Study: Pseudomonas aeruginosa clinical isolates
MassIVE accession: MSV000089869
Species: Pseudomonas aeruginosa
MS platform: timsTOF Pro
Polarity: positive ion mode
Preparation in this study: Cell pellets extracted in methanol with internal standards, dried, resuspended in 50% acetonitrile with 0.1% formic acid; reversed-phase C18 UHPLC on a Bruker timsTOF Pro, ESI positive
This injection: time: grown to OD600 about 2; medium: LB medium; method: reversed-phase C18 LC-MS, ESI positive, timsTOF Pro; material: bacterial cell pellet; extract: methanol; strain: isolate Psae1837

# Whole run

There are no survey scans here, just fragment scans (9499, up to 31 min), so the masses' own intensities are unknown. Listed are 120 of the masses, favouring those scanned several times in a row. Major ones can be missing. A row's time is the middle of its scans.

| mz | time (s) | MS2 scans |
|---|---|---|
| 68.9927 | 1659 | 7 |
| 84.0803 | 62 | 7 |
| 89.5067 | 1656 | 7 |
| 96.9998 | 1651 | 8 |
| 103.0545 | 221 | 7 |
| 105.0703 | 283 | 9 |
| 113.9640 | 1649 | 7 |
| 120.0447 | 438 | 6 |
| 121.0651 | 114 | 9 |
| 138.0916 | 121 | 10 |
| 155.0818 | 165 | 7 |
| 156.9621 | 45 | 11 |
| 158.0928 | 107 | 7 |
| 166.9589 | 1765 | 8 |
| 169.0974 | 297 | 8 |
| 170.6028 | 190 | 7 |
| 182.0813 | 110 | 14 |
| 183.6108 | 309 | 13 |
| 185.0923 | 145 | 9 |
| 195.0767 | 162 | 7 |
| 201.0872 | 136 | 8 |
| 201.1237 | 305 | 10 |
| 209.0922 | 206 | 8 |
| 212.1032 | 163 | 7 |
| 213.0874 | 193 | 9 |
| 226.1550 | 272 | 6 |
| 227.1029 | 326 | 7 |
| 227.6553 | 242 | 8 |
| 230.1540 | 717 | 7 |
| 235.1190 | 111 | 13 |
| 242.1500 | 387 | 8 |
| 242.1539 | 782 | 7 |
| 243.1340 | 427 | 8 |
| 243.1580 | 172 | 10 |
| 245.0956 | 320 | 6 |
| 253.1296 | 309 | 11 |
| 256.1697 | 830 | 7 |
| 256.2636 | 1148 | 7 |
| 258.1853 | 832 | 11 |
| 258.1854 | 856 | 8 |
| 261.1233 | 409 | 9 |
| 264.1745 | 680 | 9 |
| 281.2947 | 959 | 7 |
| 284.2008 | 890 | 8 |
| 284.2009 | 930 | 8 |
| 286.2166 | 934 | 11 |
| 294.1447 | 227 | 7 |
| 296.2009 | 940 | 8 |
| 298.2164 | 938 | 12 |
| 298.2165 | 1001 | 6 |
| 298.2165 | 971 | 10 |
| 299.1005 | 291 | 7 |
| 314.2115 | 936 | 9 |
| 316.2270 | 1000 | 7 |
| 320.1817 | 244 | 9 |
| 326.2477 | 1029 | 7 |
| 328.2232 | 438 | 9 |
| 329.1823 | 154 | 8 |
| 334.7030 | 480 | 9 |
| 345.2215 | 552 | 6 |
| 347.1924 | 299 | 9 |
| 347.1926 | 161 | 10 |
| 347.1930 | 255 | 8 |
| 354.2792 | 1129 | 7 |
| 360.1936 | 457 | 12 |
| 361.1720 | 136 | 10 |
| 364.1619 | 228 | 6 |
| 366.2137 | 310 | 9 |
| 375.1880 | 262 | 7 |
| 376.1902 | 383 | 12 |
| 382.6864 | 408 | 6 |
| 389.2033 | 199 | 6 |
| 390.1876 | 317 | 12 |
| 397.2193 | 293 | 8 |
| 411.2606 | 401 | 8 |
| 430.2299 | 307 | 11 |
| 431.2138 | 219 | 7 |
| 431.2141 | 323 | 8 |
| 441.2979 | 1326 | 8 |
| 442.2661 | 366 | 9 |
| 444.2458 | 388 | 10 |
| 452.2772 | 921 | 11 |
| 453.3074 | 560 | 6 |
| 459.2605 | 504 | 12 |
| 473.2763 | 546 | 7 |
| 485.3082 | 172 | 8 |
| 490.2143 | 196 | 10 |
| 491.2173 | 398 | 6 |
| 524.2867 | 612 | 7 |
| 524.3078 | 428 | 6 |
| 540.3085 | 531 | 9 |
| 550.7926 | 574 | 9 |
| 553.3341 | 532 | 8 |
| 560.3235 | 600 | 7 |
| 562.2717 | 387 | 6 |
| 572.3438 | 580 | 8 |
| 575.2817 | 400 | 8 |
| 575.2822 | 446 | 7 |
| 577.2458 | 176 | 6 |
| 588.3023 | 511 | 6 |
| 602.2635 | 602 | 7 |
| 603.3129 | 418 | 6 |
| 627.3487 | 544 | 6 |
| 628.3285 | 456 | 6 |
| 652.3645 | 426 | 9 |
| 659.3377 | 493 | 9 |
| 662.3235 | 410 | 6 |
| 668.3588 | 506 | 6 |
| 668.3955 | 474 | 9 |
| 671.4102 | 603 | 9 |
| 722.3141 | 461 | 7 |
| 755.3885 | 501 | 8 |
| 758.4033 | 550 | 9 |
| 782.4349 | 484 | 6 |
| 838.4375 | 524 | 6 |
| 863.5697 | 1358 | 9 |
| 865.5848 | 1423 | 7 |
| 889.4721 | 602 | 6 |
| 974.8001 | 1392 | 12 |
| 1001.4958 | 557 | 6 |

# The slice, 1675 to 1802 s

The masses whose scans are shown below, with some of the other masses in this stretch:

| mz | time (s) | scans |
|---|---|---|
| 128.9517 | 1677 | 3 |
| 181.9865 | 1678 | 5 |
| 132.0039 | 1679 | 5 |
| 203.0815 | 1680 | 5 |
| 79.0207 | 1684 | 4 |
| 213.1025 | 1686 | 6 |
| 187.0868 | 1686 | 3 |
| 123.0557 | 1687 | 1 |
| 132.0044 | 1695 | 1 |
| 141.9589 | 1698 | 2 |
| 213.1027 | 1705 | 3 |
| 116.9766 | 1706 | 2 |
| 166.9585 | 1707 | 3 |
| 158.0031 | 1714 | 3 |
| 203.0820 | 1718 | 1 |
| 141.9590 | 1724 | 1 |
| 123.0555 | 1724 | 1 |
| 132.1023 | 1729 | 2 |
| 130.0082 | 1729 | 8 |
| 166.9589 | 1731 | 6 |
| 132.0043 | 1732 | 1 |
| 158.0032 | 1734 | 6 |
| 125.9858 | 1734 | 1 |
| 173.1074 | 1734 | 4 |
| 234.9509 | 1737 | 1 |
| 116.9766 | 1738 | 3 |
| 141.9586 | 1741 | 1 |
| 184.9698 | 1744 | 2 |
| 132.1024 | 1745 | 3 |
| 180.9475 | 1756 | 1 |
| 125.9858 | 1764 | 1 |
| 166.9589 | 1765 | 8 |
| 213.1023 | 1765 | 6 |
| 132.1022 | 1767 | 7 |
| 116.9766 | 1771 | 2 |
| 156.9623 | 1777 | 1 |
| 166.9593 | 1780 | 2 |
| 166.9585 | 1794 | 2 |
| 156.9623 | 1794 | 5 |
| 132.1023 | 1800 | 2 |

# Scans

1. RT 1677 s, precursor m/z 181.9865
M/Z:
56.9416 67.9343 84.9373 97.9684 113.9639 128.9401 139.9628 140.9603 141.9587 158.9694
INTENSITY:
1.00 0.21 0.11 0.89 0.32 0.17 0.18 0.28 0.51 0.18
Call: Likely inorganic or metal-containing ion. Estimated probability 0.80.

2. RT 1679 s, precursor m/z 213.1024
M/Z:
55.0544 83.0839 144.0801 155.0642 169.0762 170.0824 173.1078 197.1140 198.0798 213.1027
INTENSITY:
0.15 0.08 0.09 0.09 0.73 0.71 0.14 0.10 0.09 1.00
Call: C13H13N2O+; most likely C13H12N2O as [M+H]+. No structure assigned. Estimated probability 0.93.
Structure candidates for C13H12N2O [M+H]+, most likely first: Harmine, COc1ccc2c(c1)[nH]c1c(C)nccc12, p=0.43; 6-Methoxyharman, COc1ccc2[nH]c3c(C)nccc3c2c1, p=0.12; 7-methoxy-1-methyl-2H-pyrido[3,4-b]indole, COc1ccc2c3cc[nH]c(C)c-3nc2c1, p=0.06; none of these, p=0.39
Peak formulas, by exact mass: 55.0544: C4H7+; 144.0801: C10H10N+ (C3H3NO lost); 169.0762: C11H9N2+ (C2H4O lost); 198.0798: C12H10N2O+•; 213.1027: precursor

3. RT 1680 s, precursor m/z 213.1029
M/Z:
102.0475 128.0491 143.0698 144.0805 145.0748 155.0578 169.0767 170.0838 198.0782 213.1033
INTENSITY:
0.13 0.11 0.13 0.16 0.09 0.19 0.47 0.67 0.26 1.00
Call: C13H13N2O+; most likely C13H12N2O as [M+H]+. No structure assigned. Estimated probability 0.90.
Structure candidates for C13H12N2O [M+H]+, most likely first: 6-Methoxyharman, COc1ccc2[nH]c3c(C)nccc3c2c1, p=0.46; Harmine, COc1ccc2c(c1)[nH]c1c(C)nccc12, p=0.17; 7-methoxy-1-methyl-5H-pyrido[4,3-b]indole, COc1ccc2c(c1)[nH]c1ccnc(C)c12, p=0.03; none of these, p=0.34
Peak formulas, by exact mass: 102.0475: C8H6+•; 128.0491: C9H6N+ (C4H7NO lost); 144.0805: C10H10N+ (C3H3NO lost); 169.0767: C11H9N2+ (C2H4O lost); 170.0838: C11H10N2+•; 198.0782: C12H10N2O+•; 213.1033: precursor

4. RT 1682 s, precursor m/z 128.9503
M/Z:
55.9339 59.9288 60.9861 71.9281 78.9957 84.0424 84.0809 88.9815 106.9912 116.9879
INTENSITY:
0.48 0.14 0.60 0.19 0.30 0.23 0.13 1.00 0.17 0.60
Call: Likely inorganic or metal-containing ion. Estimated probability 0.80.

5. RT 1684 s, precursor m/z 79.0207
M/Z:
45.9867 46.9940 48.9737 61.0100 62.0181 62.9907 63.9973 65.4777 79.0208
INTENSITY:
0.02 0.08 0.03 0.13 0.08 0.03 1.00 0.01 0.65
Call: [M+H]+ of C2H6OS, probably Dimethyl sulfoxide, C[S+](C)[O-]. Estimated probability 0.78.
Structure candidates for C2H6OS [M+H]+, most likely first: Dimethyl sulfoxide, C[S+](C)[O-], p=0.78; none of these, p=0.22
Peak formulas, by exact mass: 61.0100: C2H5S+ (H2O lost); 79.0208: precursor

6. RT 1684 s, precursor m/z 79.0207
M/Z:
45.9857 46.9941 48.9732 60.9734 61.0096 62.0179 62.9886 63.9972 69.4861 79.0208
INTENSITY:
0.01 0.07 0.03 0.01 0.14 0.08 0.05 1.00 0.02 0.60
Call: [M+H]+ of C2H6OS, probably Dimethyl sulfoxide, C[S+](C)[O-]. Estimated probability 0.78.
Structure candidates for C2H6OS [M+H]+, most likely first: Dimethyl sulfoxide, C[S+](C)[O-], p=0.78; none of these, p=0.22

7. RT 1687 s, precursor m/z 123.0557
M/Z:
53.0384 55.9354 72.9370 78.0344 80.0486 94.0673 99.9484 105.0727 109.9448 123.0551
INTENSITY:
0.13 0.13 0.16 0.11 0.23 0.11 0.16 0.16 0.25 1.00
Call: The ion is C6H7N2O+. This scan alone may not settle the call.

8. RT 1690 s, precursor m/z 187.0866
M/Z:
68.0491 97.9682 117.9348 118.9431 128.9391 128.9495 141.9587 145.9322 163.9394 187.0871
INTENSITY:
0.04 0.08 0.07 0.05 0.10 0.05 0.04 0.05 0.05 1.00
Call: Low-mass fragments fit 68.0491 C4H6N+.

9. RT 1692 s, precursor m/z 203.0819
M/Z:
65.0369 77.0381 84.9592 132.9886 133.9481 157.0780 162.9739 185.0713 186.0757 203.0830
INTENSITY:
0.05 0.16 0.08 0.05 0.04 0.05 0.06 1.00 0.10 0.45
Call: [M+H]+ of C11H10N2O2; best candidate, uncertain: Vasicinone, O=c1c2ccccc2nc2n1CCC2O. Estimated probability 0.61.
Structure candidates for C11H10N2O2 [M+H]+, most likely first: Vasicinone, O=c1c2ccccc2nc2n1CCC2O, p=0.61; none of these, p=0.39
Peak formulas, by exact mass: 77.0381: C6H5+; 185.0713: C11H9N2O+ (H2O lost); 203.0830: precursor

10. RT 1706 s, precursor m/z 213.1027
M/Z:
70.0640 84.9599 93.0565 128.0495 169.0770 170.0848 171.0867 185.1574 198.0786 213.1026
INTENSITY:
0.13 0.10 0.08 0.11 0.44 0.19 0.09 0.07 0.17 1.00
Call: C13H13N2O+; most likely C13H12N2O as [M+H]+. No structure assigned. Estimated probability 0.92.
Structure candidates for C13H12N2O [M+H]+, most likely first: Harmine, COc1ccc2c(c1)[nH]c1c(C)nccc12, p=0.43; 6-Methoxyharman, COc1ccc2[nH]c3c(C)nccc3c2c1, p=0.11; 7-methoxy-1-methyl-2H-pyrido[3,4-b]indole, COc1ccc2c3cc[nH]c(C)c-3nc2c1, p=0.04; none of these, p=0.42
Peak formulas, by exact mass: 93.0565: C6H7N+•; 128.0495: C9H6N+ (C4H7NO lost); 169.0770: C11H9N2+ (C2H4O lost); 170.0848: C11H10N2+•; 198.0786: C12H10N2O+•; 213.1026: precursor

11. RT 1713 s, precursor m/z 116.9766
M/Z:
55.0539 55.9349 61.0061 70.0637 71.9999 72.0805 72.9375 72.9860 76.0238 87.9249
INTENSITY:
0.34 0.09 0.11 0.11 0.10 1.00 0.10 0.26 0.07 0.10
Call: Neutral losses: CO2 to 72.9860.

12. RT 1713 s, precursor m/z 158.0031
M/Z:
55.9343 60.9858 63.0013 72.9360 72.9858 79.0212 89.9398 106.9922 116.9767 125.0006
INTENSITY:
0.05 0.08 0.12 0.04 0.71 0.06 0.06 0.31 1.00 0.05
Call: Likely inorganic or metal-containing ion. Estimated probability 0.80.

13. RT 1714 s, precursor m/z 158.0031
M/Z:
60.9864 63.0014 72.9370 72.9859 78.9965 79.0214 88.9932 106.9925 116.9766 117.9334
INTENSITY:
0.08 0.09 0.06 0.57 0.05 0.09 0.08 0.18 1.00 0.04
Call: Likely inorganic or metal-containing ion. Estimated probability 0.80.

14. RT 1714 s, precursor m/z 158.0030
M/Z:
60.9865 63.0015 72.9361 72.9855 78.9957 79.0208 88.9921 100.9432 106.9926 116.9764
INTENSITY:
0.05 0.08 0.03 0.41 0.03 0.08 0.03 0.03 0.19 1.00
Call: Likely inorganic or metal-containing ion. Estimated probability 0.80.

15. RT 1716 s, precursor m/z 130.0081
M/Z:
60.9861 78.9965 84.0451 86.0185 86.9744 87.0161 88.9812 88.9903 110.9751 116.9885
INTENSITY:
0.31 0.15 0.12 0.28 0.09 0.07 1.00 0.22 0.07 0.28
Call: Neutral losses: CO2 to 86.0185.

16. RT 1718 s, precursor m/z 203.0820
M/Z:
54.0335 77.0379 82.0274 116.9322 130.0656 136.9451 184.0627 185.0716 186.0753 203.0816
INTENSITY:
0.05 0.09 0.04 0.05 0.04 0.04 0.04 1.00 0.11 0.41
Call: [M+H]+ of C11H10N2O2, probably Vasicinone, O=c1c2ccccc2nc2n1CCC2O. Estimated probability 0.82. Likely class: Diazanaphthalenes. This scan alone may not settle the call.
Structure candidates for C11H10N2O2 [M+H]+, most likely first: Vasicinone, O=c1c2ccccc2nc2n1CCC2O, p=0.82; none of these, p=0.18
Peak formulas, by exact mass: 54.0335: C3H4N+; 77.0379: C6H5+ phenyl; 185.0716: C11H9N2O+ (H2O lost); 203.0816: precursor

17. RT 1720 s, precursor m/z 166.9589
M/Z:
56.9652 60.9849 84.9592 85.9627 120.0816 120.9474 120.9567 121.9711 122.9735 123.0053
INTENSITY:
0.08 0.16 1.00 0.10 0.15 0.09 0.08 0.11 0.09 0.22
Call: Likely inorganic or metal-containing ion. Estimated probability 0.80.

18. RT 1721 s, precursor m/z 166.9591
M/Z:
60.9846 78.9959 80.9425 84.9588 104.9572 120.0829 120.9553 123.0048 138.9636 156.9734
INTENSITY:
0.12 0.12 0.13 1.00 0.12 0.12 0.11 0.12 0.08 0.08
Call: Likely inorganic or metal-containing ion. Estimated probability 0.80.

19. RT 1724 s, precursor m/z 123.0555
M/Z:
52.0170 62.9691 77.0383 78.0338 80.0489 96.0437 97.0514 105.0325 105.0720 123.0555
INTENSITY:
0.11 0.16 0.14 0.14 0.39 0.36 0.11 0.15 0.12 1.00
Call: C6H7N2O+; most likely C6H6N2O as [M+H]+. No structure assigned.

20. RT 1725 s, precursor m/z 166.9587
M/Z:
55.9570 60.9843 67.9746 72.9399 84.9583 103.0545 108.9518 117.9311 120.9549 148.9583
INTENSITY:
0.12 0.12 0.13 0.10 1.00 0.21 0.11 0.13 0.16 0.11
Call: Likely inorganic or metal-containing ion. Estimated probability 0.65.

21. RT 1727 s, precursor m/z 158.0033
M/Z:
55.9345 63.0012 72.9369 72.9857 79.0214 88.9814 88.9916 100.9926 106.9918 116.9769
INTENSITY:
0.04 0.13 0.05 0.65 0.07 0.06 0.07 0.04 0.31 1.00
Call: Likely inorganic or metal-containing ion. Estimated probability 0.80.

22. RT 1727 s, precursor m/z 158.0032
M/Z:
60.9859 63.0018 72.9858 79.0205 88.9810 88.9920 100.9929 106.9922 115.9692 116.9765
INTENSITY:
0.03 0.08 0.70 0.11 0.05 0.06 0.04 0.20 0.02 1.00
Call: Likely inorganic or metal-containing ion. Estimated probability 0.80.

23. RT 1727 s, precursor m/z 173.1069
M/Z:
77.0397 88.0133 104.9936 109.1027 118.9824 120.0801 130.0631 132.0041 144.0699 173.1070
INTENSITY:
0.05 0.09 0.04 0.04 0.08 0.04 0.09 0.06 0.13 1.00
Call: The ion is C11H13N2+. This scan alone may not settle the call.

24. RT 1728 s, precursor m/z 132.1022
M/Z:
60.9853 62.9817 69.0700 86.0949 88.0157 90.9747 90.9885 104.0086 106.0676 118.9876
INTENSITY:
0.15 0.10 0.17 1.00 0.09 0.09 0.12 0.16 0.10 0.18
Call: The ion is C6H14NO2+. This scan alone may not settle the call.

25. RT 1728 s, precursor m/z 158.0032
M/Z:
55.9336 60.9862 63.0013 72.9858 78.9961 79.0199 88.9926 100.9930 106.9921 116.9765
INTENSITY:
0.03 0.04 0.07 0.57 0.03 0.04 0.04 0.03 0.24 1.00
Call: Likely inorganic or metal-containing ion. Estimated probability 0.80.

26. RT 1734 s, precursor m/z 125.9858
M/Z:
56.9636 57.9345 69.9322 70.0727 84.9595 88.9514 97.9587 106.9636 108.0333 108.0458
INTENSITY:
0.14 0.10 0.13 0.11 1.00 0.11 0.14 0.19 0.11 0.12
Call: Likely inorganic or metal-containing ion. Estimated probability 0.65.

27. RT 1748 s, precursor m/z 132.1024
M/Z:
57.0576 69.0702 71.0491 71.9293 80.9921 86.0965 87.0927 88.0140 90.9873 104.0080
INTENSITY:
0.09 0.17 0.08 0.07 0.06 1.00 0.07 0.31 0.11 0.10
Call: C6H14NO2+; most likely C6H13NO2 as [M+H]+. No structure assigned. Estimated probability 0.93. Likely class: Carboxylic acids and derivatives.
Structure candidates for C6H13NO2 [M+H]+, most likely first: Leucine, CC(C)CC(N)C(=O)O, p=0.34; Isoleucine, CCC(C)C(N)C(=O)O, p=0.04; none of these, p=0.62
Peak formulas, by exact mass: 69.0702: C5H9+ (CH5NO2 lost); 71.0491: C4H7O+ (C2H7NO lost); 86.0965: C5H12N+ (CH2O2 lost)

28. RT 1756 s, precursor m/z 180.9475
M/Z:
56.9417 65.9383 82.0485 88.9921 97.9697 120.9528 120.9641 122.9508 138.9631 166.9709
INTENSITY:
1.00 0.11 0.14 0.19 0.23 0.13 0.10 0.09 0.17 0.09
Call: Likely inorganic or metal-containing ion. Estimated probability 0.65.

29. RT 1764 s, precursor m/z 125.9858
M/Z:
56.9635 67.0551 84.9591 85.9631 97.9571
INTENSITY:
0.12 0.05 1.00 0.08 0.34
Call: Likely inorganic or metal-containing ion. Estimated probability 0.65.

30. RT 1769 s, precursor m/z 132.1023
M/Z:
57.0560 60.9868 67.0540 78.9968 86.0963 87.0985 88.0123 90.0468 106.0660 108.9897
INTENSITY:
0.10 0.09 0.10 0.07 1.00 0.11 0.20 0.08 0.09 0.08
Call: C6H14NO2+; most likely C6H13NO2 as [M+H]+. No structure assigned. Estimated probability 0.94. Likely class: Carboxylic acids and derivatives.
Structure candidates for C6H13NO2 [M+H]+, most likely first: Leucine, CC(C)CC(N)C(=O)O, p=0.08; Isoleucine, CCC(C)C(N)C(=O)O, p=0.08; none of these, p=0.84
Peak formulas, by exact mass: 67.0540: C5H7+; 86.0963: C5H12N+ (CH2O2 lost)

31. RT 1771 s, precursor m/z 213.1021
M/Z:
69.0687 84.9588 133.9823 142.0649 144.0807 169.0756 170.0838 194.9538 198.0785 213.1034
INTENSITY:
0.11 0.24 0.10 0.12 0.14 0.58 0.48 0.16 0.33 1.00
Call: C13H13N2O+; most likely C13H12N2O as [M+H]+. No structure assigned. Estimated probability 0.94.
Structure candidates for C13H12N2O [M+H]+, most likely first: Harmine, COc1ccc2c(c1)[nH]c1c(C)nccc12, p=0.43; 6-Methoxyharman, COc1ccc2[nH]c3c(C)nccc3c2c1, p=0.09; 7-methoxy-1-methyl-2H-pyrido[3,4-b]indole, COc1ccc2c3cc[nH]c(C)c-3nc2c1, p=0.06; none of these, p=0.42
Peak formulas, by exact mass: 142.0649: C10H8N+ (C3H5NO lost); 144.0807: C10H10N+ (C3H3NO lost); 169.0756: C11H9N2+ (C2H4O lost); 170.0838: C11H10N2+•; 198.0785: C12H10N2O+•; 213.1034: precursor

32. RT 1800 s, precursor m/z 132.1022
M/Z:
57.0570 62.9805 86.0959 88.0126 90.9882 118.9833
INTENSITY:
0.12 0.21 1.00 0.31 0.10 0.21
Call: C6H14NO2+; most likely C6H13NO2 as [M+H]+. No structure assigned. Estimated probability 0.94. Likely class: Carboxylic acids and derivatives.
Structure candidates for C6H13NO2 [M+H]+, most likely first: Leucine, CC(C)CC(N)C(=O)O, p=0.17; Isoleucine, CCC(C)C(N)C(=O)O, p=0.04; none of these, p=0.79
Peak formulas, by exact mass: 86.0959: C5H12N+ (CH2O2 lost)

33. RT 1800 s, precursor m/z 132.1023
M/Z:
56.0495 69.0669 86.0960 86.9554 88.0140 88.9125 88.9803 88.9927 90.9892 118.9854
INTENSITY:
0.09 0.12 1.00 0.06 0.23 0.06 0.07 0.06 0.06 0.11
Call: C6H14NO2+; most likely C6H13NO2 as [M+H]+. No structure assigned. Estimated probability 0.97.
Structure candidates for C6H13NO2 [M+H]+, most likely first: Leucine, CC(C)CC(N)C(=O)O, p=0.30; Isoleucine, CCC(C)C(N)C(=O)O, p=0.12; none of these, p=0.58
Peak formulas, by exact mass: 56.0495: C3H6N+ (C3H8O2 lost); 86.0960: C5H12N+ (CH2O2 lost)

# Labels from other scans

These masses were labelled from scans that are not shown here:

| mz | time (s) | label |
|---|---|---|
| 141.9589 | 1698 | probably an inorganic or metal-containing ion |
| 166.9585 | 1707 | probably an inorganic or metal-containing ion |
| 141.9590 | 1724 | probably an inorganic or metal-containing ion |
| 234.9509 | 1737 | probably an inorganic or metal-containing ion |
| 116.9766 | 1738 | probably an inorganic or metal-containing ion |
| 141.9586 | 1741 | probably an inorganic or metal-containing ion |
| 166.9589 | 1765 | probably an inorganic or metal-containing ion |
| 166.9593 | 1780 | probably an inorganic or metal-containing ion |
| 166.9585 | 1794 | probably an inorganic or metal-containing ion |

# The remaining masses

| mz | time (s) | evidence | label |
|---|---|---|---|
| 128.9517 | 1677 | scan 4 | probably an inorganic or metal-containing ion |
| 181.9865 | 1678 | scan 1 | probably an inorganic or metal-containing ion |
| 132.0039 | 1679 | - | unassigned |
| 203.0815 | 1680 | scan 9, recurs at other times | tentatively Vasicinone, C11H10N2O2 [M+H]+ (perhaps background, or a peak's tail) |
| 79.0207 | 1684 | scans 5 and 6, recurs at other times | likely Dimethyl sulfoxide, C2H6OS [M+H]+, usually a lab contaminant (perhaps background, or a peak's tail) |
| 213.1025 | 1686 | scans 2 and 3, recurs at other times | probably C13H12N2O [M+H]+ (perhaps background, or a peak's tail) |
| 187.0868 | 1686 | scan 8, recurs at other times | unassigned (perhaps background, or a peak's tail) |
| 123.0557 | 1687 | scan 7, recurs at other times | probably C6H7N2O+ (perhaps background, or a peak's tail) |
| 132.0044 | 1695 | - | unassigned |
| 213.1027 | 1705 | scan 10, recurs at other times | probably C13H12N2O [M+H]+ (perhaps background, or a peak's tail) |
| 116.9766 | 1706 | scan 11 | unassigned |
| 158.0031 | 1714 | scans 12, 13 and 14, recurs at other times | probably an inorganic or metal-containing ion (perhaps background, or a peak's tail) |
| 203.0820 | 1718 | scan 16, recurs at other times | likely Vasicinone, C11H10N2O2 [M+H]+ (perhaps background, or a peak's tail) |
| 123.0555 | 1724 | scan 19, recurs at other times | probably C6H6N2O [M+H]+ (perhaps background, or a peak's tail) |
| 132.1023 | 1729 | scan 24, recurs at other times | probably C6H14NO2+ (perhaps background, or a peak's tail) |
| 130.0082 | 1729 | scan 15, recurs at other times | unassigned (perhaps background, or a peak's tail) |
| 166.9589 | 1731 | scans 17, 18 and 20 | probably an inorganic or metal-containing ion |
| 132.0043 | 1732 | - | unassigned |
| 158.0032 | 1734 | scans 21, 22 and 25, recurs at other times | probably an inorganic or metal-containing ion (perhaps background, or a peak's tail) |
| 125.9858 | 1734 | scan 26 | probably an inorganic or metal-containing ion |
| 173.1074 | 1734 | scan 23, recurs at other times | probably C11H13N2+ (perhaps background, or a peak's tail) |
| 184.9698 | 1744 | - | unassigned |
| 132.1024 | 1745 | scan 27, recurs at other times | probably C6H13NO2 [M+H]+ (perhaps background, or a peak's tail) |
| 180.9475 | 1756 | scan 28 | probably an inorganic or metal-containing ion |
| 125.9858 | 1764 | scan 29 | probably an inorganic or metal-containing ion |
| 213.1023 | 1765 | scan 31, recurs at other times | probably C13H12N2O [M+H]+ (perhaps background, or a peak's tail) |
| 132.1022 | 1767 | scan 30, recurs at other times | probably C6H13NO2 [M+H]+ (perhaps background, or a peak's tail) |
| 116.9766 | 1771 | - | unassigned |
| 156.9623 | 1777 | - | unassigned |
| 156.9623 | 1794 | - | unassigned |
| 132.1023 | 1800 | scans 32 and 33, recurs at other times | probably C6H13NO2 [M+H]+ (perhaps background, or a peak's tail) |